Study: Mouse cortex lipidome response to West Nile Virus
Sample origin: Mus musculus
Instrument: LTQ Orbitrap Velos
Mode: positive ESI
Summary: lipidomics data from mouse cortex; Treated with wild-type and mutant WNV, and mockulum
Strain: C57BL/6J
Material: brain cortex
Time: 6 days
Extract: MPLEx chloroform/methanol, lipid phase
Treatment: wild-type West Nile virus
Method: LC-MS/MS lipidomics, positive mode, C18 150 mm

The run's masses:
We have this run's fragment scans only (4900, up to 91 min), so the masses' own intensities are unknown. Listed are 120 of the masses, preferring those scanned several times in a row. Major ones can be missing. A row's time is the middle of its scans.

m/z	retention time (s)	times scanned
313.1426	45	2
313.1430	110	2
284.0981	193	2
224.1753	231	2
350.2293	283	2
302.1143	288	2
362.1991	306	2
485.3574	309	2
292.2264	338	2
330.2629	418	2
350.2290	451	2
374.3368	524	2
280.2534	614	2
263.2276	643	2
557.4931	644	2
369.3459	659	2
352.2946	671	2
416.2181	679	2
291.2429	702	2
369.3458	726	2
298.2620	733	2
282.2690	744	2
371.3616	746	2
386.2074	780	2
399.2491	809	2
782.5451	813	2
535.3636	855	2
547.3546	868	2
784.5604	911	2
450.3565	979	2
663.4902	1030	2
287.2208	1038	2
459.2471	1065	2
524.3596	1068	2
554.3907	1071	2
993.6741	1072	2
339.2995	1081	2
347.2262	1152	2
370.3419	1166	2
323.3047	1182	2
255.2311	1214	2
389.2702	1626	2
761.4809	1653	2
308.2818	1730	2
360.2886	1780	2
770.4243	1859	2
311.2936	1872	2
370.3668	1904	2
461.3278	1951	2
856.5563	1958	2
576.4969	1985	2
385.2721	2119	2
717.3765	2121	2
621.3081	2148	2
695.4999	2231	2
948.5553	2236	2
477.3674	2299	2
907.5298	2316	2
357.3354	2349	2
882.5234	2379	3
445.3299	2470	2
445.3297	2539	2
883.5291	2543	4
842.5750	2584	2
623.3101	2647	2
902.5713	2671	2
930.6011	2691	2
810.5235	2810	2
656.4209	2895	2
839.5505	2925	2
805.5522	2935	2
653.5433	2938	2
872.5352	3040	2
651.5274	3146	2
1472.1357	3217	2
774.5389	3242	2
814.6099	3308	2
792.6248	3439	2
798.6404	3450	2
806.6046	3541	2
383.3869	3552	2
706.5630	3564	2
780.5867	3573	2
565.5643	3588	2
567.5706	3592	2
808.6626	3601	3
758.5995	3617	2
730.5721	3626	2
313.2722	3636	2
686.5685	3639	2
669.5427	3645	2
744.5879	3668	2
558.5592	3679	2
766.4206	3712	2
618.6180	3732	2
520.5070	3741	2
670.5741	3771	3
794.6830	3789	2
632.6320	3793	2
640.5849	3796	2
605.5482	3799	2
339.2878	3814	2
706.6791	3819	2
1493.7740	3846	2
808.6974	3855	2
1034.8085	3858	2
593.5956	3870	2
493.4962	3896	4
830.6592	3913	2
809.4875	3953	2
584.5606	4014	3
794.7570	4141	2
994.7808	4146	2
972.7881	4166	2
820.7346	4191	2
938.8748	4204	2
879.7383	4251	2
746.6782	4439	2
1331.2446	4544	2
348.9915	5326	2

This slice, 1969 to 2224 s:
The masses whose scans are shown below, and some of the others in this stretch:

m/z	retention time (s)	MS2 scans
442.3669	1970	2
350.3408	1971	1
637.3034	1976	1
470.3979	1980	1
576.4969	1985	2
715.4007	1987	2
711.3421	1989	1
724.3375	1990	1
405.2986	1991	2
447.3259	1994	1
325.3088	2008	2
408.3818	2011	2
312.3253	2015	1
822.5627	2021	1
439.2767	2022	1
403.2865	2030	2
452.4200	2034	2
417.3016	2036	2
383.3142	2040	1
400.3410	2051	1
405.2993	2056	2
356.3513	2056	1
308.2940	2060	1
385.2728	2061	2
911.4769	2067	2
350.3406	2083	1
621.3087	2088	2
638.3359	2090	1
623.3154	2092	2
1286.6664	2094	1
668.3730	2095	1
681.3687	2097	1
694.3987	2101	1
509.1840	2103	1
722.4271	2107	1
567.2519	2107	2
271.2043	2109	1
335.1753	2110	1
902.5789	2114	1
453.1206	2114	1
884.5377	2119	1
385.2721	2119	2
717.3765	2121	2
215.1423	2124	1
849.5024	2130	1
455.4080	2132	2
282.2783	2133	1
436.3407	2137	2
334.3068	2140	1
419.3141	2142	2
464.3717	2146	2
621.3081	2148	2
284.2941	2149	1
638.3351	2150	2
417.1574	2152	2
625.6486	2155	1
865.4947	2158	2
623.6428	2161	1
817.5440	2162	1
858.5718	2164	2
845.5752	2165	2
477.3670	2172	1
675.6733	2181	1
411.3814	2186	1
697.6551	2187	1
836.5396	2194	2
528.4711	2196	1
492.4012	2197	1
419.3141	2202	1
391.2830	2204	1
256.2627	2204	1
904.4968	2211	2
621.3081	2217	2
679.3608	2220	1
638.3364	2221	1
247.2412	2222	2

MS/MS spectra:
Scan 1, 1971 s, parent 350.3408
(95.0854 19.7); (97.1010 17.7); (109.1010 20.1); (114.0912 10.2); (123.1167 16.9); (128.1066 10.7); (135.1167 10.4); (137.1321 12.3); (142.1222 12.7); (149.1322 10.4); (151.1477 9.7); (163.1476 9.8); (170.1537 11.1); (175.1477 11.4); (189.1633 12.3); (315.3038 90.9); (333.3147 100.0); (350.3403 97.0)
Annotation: Tentatively the lipid FA 23:2 amide (C23H43NO, [M+H]+).
Annotated peaks: 95.0854: C7H11+; 97.1010: C7H13+; 109.1010: C8H13+; 114.0912: C6H12NO+; 123.1167: C9H15+; 128.1066: C7H14NO+; 135.1167: C10H15+; 137.1321: C10H17+; 142.1222: C8H16NO+; 149.1322: C11H17+; 151.1477: C11H19+; 163.1476: C12H19+; 170.1537: C10H20NO+; 175.1477: C13H19+; 189.1633: C14H21+; 315.3038: C23H39+ (loss of H2O + NH3); 333.3147: C23H41O+ (loss of NH3); 350.3403: C23H44NO+ precursor

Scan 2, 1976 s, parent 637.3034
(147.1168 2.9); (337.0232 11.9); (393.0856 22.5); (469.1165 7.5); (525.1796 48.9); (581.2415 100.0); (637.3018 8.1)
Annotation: Formula candidates: C29H49O15+ 0.78. If right, neutral C29H48O15, [M+H]+. If C29H49O15+: assigned ions: 581.2415 C25H41O15+, 525.1796 C21H33O15+, 469.1165 C17H25O15+, 393.0856 C11H21O15+. Precursor loses C4H8 to 581.2415.

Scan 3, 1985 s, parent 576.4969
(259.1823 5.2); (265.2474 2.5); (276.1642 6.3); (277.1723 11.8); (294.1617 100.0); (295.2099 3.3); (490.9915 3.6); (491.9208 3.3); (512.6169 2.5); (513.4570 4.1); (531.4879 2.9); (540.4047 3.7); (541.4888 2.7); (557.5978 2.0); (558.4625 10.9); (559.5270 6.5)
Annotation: Ion formula probably C36H66NO4+. A better scan would help confirm this.

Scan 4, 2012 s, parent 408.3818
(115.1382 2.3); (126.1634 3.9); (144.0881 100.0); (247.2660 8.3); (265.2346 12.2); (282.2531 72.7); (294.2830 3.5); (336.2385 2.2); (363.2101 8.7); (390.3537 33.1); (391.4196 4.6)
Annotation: Ion formula C26H50NO2+; adduct and structure open. A better scan would help confirm this. Some main peaks are unassigned, so the spectrum may be mixed.

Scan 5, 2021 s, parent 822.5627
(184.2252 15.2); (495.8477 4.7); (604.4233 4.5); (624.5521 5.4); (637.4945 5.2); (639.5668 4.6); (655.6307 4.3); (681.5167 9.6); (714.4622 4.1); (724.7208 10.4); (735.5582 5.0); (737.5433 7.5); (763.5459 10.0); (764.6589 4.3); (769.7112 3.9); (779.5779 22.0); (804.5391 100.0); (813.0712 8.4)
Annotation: Ion formula probably C46H81NO9P+. A better scan would help confirm this. Some main peaks are unassigned, so the spectrum may be mixed.

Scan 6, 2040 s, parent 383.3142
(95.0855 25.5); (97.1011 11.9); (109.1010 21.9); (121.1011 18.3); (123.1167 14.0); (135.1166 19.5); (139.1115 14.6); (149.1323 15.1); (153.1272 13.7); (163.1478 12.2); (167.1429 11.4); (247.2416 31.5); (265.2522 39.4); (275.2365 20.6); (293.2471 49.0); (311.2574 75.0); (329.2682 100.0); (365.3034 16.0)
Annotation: Ion formula C23H43O4+; adduct and structure open.
Annotated peaks: 95.0855: C7H11+; 97.1011: C7H13+; 109.1010: C8H13+; 121.1011: C9H13+; 123.1167: C9H15+; 135.1166: C10H15+; 139.1115: C9H15O+; 149.1323: C11H17+; 153.1272: C10H17O+; 163.1478: C12H19+; 167.1429: C11H19O+; 247.2416: C18H31+; 265.2522: C18H33O+; 293.2471: C19H33O2+ (loss of C4H10O2); 311.2574: C19H35O3+ (loss of C4H8O); 329.2682: C19H37O4+ (loss of C4H6); 365.3034: C23H41O3+ (loss of H2O)

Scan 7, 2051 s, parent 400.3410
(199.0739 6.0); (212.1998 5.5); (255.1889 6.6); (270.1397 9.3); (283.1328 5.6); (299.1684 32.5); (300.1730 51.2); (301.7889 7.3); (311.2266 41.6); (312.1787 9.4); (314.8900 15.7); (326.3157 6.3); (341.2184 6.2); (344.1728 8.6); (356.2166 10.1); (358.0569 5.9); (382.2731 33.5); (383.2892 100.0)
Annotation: Ion formula probably C23H46NO4+. Some main peaks are unassigned, so the spectrum may be mixed.

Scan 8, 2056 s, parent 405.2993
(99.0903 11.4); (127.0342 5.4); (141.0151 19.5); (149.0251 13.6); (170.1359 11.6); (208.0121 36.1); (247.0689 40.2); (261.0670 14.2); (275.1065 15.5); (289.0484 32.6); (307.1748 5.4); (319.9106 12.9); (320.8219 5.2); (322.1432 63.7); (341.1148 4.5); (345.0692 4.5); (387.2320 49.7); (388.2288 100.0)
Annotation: Ion formula probably C25H41O4+. A better scan would help confirm this. Some main peaks are unassigned, so the spectrum may be mixed.

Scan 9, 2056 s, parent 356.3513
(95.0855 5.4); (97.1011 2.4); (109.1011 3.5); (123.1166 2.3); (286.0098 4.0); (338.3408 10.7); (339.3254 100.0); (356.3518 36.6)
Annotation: Level 3: C22H45NO2 | [M+H]+ | Arachidoyl Ethanolamide or isomer | CCCCCCCCCCCCCCCCCCCC(=O)NCCO Branching and double-bond position are not determined by this spectrum. Compound class: Organic nitrogen compounds > Organonitrogen compounds.
Annotated peaks: 95.0855: C7H11+; 97.1011: C7H13+; 109.1011: C8H13+; 338.3408: C22H44NO+ (loss of H2O); 339.3254: C22H43O2+ (loss of NH3); 356.3518: C22H46NO2+ precursor

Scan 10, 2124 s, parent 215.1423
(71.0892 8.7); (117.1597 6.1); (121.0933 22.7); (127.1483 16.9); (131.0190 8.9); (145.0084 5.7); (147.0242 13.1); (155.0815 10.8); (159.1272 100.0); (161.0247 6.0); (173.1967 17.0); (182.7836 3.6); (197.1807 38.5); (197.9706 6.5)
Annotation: Small ions: 127.1483 C9H19+.

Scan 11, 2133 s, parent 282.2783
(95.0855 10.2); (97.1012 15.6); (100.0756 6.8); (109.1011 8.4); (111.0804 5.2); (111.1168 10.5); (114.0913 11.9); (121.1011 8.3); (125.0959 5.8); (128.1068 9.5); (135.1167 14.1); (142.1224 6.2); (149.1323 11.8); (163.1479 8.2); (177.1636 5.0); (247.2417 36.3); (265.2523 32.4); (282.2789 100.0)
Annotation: Tentatively the lipid FA 18:1 amide (C18H35NO, [M+H]+).
Annotated peaks: 95.0855: C7H11+; 97.1012: C7H13+; 100.0756: C5H10NO+; 109.1011: C8H13+; 111.0804: C7H11O+; 111.1168: C8H15+; 114.0913: C6H12NO+; 121.1011: C9H13+; 125.0959: C8H13O+; 128.1068: C7H14NO+; 135.1167: C10H15+; 142.1224: C8H16NO+; 149.1323: C11H17+; 247.2417: C18H31+ (loss of H2O + NH3); 265.2523: C18H33O+ (loss of NH3); 282.2789: C18H36NO+ precursor

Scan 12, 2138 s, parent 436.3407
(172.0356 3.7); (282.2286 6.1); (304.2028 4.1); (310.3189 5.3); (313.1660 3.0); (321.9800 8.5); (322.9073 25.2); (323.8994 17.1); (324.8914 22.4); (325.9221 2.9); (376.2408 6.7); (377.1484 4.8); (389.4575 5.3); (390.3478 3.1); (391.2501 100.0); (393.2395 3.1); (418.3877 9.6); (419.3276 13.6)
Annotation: Ion formula probably C26H46NO4+. Some main peaks are unassigned, so the spectrum may be mixed.

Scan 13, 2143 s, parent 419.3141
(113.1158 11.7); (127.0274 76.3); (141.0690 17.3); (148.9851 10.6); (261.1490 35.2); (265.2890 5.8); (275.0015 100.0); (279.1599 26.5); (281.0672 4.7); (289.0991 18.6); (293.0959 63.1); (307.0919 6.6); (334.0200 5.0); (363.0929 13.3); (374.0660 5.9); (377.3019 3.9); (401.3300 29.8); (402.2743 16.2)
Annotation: Ion formula probably C26H43O4+. Some main peaks are unassigned, so the spectrum may be mixed.

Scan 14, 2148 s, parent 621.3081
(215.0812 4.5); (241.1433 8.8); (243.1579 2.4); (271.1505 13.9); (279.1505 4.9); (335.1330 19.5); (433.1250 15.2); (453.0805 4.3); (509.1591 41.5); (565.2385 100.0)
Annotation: Ion formula C33H51O7P2+; adduct and structure open. A better scan would help confirm this. Some main peaks are unassigned, so the spectrum may be mixed.

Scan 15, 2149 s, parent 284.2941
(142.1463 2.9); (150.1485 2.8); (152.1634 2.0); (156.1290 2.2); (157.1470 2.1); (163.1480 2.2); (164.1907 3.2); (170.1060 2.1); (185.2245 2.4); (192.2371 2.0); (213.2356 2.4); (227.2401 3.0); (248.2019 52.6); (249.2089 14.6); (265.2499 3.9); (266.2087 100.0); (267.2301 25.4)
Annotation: Ion formula probably C18H38NO+. Some main peaks are unassigned, so the spectrum may be mixed.

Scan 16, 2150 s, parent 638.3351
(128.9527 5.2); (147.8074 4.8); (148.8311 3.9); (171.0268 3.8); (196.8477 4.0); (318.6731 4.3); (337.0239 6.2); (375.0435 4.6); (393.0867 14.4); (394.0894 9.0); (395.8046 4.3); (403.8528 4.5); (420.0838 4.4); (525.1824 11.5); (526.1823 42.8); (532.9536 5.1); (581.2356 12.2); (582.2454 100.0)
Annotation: Ion formula probably C33H54NO7P2+. Another ion of the same compound would help confirm this. Some main peaks are unassigned, so the spectrum may be mixed.

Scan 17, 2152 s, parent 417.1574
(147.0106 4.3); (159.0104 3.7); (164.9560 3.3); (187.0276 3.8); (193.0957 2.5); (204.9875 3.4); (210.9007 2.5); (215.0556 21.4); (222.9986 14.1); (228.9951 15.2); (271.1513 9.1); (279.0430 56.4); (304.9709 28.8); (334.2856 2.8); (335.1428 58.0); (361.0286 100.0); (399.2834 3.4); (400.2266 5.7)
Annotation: Ion formula probably C19H31O6P2+. A better scan would help confirm this. Some main peaks are unassigned, so the spectrum may be mixed.

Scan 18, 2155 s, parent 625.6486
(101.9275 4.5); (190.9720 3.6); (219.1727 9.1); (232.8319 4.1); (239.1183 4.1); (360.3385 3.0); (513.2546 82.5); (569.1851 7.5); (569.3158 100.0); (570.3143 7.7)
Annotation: Ion formula probably C40H83N2O2+. What was isolated is the M+2 isotope of that ion.

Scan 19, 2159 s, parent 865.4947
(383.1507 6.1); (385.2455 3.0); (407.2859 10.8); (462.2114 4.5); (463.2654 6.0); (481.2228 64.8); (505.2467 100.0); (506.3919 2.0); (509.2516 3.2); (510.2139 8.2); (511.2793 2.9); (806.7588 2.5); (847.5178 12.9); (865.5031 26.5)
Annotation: Ion formula probably C48H75NaO10P+.
Annotated peaks: 481.2228: C28H33O7+; 505.2467: C29H39NaO4P+; 865.5031: C48H75NaO10P+ precursor

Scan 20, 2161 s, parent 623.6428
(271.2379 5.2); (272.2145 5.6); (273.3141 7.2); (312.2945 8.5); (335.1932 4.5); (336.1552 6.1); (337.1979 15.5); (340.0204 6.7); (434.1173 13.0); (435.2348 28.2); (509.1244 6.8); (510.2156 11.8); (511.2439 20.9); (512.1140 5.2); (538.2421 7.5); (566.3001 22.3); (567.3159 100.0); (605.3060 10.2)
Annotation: Ion formula probably C40H83N2O2+. A better scan would help confirm this.

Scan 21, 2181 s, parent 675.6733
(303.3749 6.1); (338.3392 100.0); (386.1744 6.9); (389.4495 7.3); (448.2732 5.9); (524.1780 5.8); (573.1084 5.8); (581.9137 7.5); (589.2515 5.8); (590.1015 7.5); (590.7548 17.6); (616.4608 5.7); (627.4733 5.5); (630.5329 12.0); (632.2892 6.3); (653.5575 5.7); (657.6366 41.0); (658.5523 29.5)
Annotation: Ion formula probably C44H87N2O2+. Another ion of the same compound would help confirm this.

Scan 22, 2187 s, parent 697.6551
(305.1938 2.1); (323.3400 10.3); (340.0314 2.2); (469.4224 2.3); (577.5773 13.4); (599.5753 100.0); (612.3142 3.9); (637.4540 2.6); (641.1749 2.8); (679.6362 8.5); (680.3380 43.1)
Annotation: Probably FA 22:1 amide, C22H43NO, as [2M+Na]+. Another ion of the same compound would help confirm this.

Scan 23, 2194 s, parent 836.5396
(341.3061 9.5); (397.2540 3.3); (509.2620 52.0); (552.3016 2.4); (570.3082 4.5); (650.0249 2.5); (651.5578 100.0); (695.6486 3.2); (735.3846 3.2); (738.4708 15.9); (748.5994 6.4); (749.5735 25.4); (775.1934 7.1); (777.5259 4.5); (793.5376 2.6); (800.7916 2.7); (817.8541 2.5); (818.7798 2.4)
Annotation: C46H79NO10P+; most likely C46H78NO10P as [M+H]+. No structure assigned. Likely class: Glycerophospholipids. A better scan would help confirm this.
Annotated peaks: 341.3061: C21H41O3+; 738.4708: C40H69NO9P+ (loss of C6H10O)

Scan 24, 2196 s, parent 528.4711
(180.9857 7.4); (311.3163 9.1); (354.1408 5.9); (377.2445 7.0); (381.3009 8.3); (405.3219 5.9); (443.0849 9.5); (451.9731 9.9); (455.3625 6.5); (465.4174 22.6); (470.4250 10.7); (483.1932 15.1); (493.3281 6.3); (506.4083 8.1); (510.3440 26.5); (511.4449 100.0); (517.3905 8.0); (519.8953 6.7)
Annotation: Formula candidates: C30H62N3O4+ 0.18. Precursor loses NH3 to 511.4449.

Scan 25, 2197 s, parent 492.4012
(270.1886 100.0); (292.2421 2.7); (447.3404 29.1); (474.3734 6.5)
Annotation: Ion formula probably C28H55NNaO4+. Another ion of the same compound would help confirm this.

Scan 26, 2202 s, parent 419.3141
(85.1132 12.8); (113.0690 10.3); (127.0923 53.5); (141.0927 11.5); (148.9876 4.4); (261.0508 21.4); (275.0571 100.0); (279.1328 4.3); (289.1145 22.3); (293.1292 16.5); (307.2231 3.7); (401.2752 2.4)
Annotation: Ion formula probably C26H43O4+. Another ion of the same compound would help confirm this. Some main peaks are unassigned, so the spectrum may be mixed.

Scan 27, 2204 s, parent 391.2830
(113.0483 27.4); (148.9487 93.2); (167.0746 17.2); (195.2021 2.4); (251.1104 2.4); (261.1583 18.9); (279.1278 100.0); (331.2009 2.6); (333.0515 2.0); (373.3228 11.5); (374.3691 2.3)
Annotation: Ion formula probably C24H39O4+. A better scan would help confirm this. Some main peaks are unassigned, so the spectrum may be mixed.

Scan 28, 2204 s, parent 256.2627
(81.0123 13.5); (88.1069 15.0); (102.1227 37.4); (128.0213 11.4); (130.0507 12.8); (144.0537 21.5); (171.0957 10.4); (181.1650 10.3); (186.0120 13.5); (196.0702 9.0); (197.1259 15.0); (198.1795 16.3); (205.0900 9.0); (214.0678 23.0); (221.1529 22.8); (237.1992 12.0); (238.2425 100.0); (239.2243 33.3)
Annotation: Ion formula probably C16H34NO+. Some main peaks are unassigned, so the spectrum may be mixed.

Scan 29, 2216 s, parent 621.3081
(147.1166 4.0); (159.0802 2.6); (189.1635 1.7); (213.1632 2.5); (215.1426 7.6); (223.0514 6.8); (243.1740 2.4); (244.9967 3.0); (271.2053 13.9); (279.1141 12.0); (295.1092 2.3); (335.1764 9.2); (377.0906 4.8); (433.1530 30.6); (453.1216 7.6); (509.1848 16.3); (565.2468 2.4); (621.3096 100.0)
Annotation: C33H51O7P2+; most likely C33H50O7P2 as [M+H]+. No structure assigned. Likely class: Benzene and substituted derivatives.
Annotated peaks: 147.1166: C11H15+; 159.0802: C11H11O+; 189.1635: C14H21+; 213.1632: C16H21+; 215.1426: C15H19O+; 223.0514: C11H12O3P+; 243.1740: C17H23O+; 244.9967: C5H11O7P2+; 271.2053: C19H27O+; 279.1141: C15H20O3P+; 295.1092: C15H20O4P+; 335.1764: C19H28O3P+; 377.0906: C15H23O7P2+; 433.1530: C19H31O7P2+; 453.1216: C21H27O7P2+; 509.1848: C25H35O7P2+; 565.2468: C29H43O7P2+ (loss of C4H8); 621.3096: C33H51O7P2+ precursor

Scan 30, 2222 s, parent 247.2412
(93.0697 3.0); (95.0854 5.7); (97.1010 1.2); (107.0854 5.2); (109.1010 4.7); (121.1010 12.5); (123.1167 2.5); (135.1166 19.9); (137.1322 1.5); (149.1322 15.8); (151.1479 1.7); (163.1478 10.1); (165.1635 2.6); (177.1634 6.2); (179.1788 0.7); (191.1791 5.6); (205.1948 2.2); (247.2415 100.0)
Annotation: Ion formula C18H31+; adduct and structure open.
Annotated peaks: 93.0697: C7H9+; 95.0854: C7H11+; 97.1010: C7H13+; 107.0854: C8H11+; 109.1010: C8H13+; 121.1010: C9H13+; 123.1167: C9H15+; 135.1166: C10H15+; 137.1322: C10H17+; 149.1322: C11H17+ (loss of C7H14); 151.1479: C11H19+ (loss of C7H12); 163.1478: C12H19+ (loss of C6H12); 165.1635: C12H21+ (loss of C6H10); 177.1634: C13H21+ (loss of C5H10); 191.1791: C14H23+ (loss of C4H8); 205.1948: C15H25+ (loss of C3H6); 247.2415: C18H31+ precursor

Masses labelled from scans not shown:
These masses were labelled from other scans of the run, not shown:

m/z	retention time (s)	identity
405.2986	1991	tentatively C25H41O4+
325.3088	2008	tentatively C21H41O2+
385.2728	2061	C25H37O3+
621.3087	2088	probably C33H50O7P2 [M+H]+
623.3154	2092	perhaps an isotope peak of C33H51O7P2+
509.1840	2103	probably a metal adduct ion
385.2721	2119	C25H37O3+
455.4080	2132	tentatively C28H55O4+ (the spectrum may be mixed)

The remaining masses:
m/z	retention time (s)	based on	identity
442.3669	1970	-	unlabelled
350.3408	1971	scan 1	tentatively FA 23:2 amide, C23H43NO [M+H]+, usually a lab contaminant
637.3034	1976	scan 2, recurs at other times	unlabelled (perhaps background, or a peak's tail)
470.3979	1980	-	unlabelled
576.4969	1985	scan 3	tentatively C36H66NO4+
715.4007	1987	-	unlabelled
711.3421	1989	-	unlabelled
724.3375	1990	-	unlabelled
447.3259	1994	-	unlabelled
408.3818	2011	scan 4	probably C26H50NO2+ (the spectrum may be mixed)
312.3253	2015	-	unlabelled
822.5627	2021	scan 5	tentatively C46H81NO9P+ (the spectrum may be mixed)
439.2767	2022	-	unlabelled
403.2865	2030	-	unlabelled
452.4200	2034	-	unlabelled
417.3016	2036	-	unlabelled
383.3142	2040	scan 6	C23H43O4+
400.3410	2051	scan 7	tentatively C23H46NO4+ (the spectrum may be mixed)
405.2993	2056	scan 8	tentatively C25H41O4+ (the spectrum may be mixed)
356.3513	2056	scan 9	tentatively Arachidoyl Ethanolamide or an isomer, C22H45NO2 [M+H]+
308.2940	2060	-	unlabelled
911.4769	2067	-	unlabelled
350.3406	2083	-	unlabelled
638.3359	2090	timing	probably [M+NH4]+ of the molecule that gives 621.3087 (C33H50O7P2)
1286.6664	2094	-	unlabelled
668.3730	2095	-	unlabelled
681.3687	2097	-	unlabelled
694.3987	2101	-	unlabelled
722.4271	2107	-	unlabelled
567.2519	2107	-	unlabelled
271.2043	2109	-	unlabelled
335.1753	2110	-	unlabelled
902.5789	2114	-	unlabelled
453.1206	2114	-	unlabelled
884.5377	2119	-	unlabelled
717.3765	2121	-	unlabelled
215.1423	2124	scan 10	unlabelled
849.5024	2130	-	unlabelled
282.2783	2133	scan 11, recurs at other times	tentatively FA 18:1 amide, C18H35NO [M+H]+, usually a lab contaminant (perhaps background, or a peak's tail)
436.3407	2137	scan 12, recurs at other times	tentatively C26H46NO4+ (the spectrum may be mixed) (perhaps background, or a peak's tail)
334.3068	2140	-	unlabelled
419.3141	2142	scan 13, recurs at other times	tentatively C26H43O4+ (the spectrum may be mixed) (perhaps background, or a peak's tail)
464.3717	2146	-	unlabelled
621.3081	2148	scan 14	probably C33H51O7P2+ (the spectrum may be mixed)
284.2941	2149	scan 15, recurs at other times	tentatively C18H38NO+ (the spectrum may be mixed) (perhaps background, or a peak's tail)
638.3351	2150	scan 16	tentatively C33H54NO7P2+ (the spectrum may be mixed)
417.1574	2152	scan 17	tentatively C19H31O6P2+ (the spectrum may be mixed)
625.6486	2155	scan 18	perhaps an isotope peak of C40H83N2O2+
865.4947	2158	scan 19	tentatively C48H75NaO10P+
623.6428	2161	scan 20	tentatively C40H83N2O2+
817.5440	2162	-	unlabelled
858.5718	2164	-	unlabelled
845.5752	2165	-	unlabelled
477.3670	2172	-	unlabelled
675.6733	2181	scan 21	tentatively C44H87N2O2+
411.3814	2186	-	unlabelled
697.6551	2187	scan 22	likely FA 22:1 amide, C22H43NO [2M+Na]+, usually a lab contaminant
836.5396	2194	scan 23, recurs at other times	probably C46H78NO10P [M+H]+ (perhaps background, or a peak's tail)
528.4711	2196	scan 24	unlabelled
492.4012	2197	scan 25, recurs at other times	tentatively C28H55NNaO4+ (perhaps background, or a peak's tail)
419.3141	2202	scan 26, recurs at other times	tentatively C26H43O4+ (the spectrum may be mixed) (perhaps background, or a peak's tail)
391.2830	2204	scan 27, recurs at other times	tentatively C24H39O4+ (the spectrum may be mixed) (perhaps background, or a peak's tail)
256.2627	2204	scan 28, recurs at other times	tentatively C16H34NO+ (the spectrum may be mixed) (perhaps background, or a peak's tail)
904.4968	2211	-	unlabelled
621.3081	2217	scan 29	probably C33H50O7P2 [M+H]+
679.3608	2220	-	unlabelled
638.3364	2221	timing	probably [M+NH4]+ of the molecule that gives 621.3081 (C33H50O7P2)
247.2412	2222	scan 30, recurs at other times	C18H31+ (perhaps background, or a peak's tail)

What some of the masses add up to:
- At 2088 s, 2 masses probably come from one molecule, C33H50O7P2: 621.3087 [M+H]+ and 638.3359 [M+NH4]+.
- At 2217 s, 2 masses probably come from one molecule, C33H50O7P2: 621.3081 [M+H]+ and 638.3364 [M+NH4]+.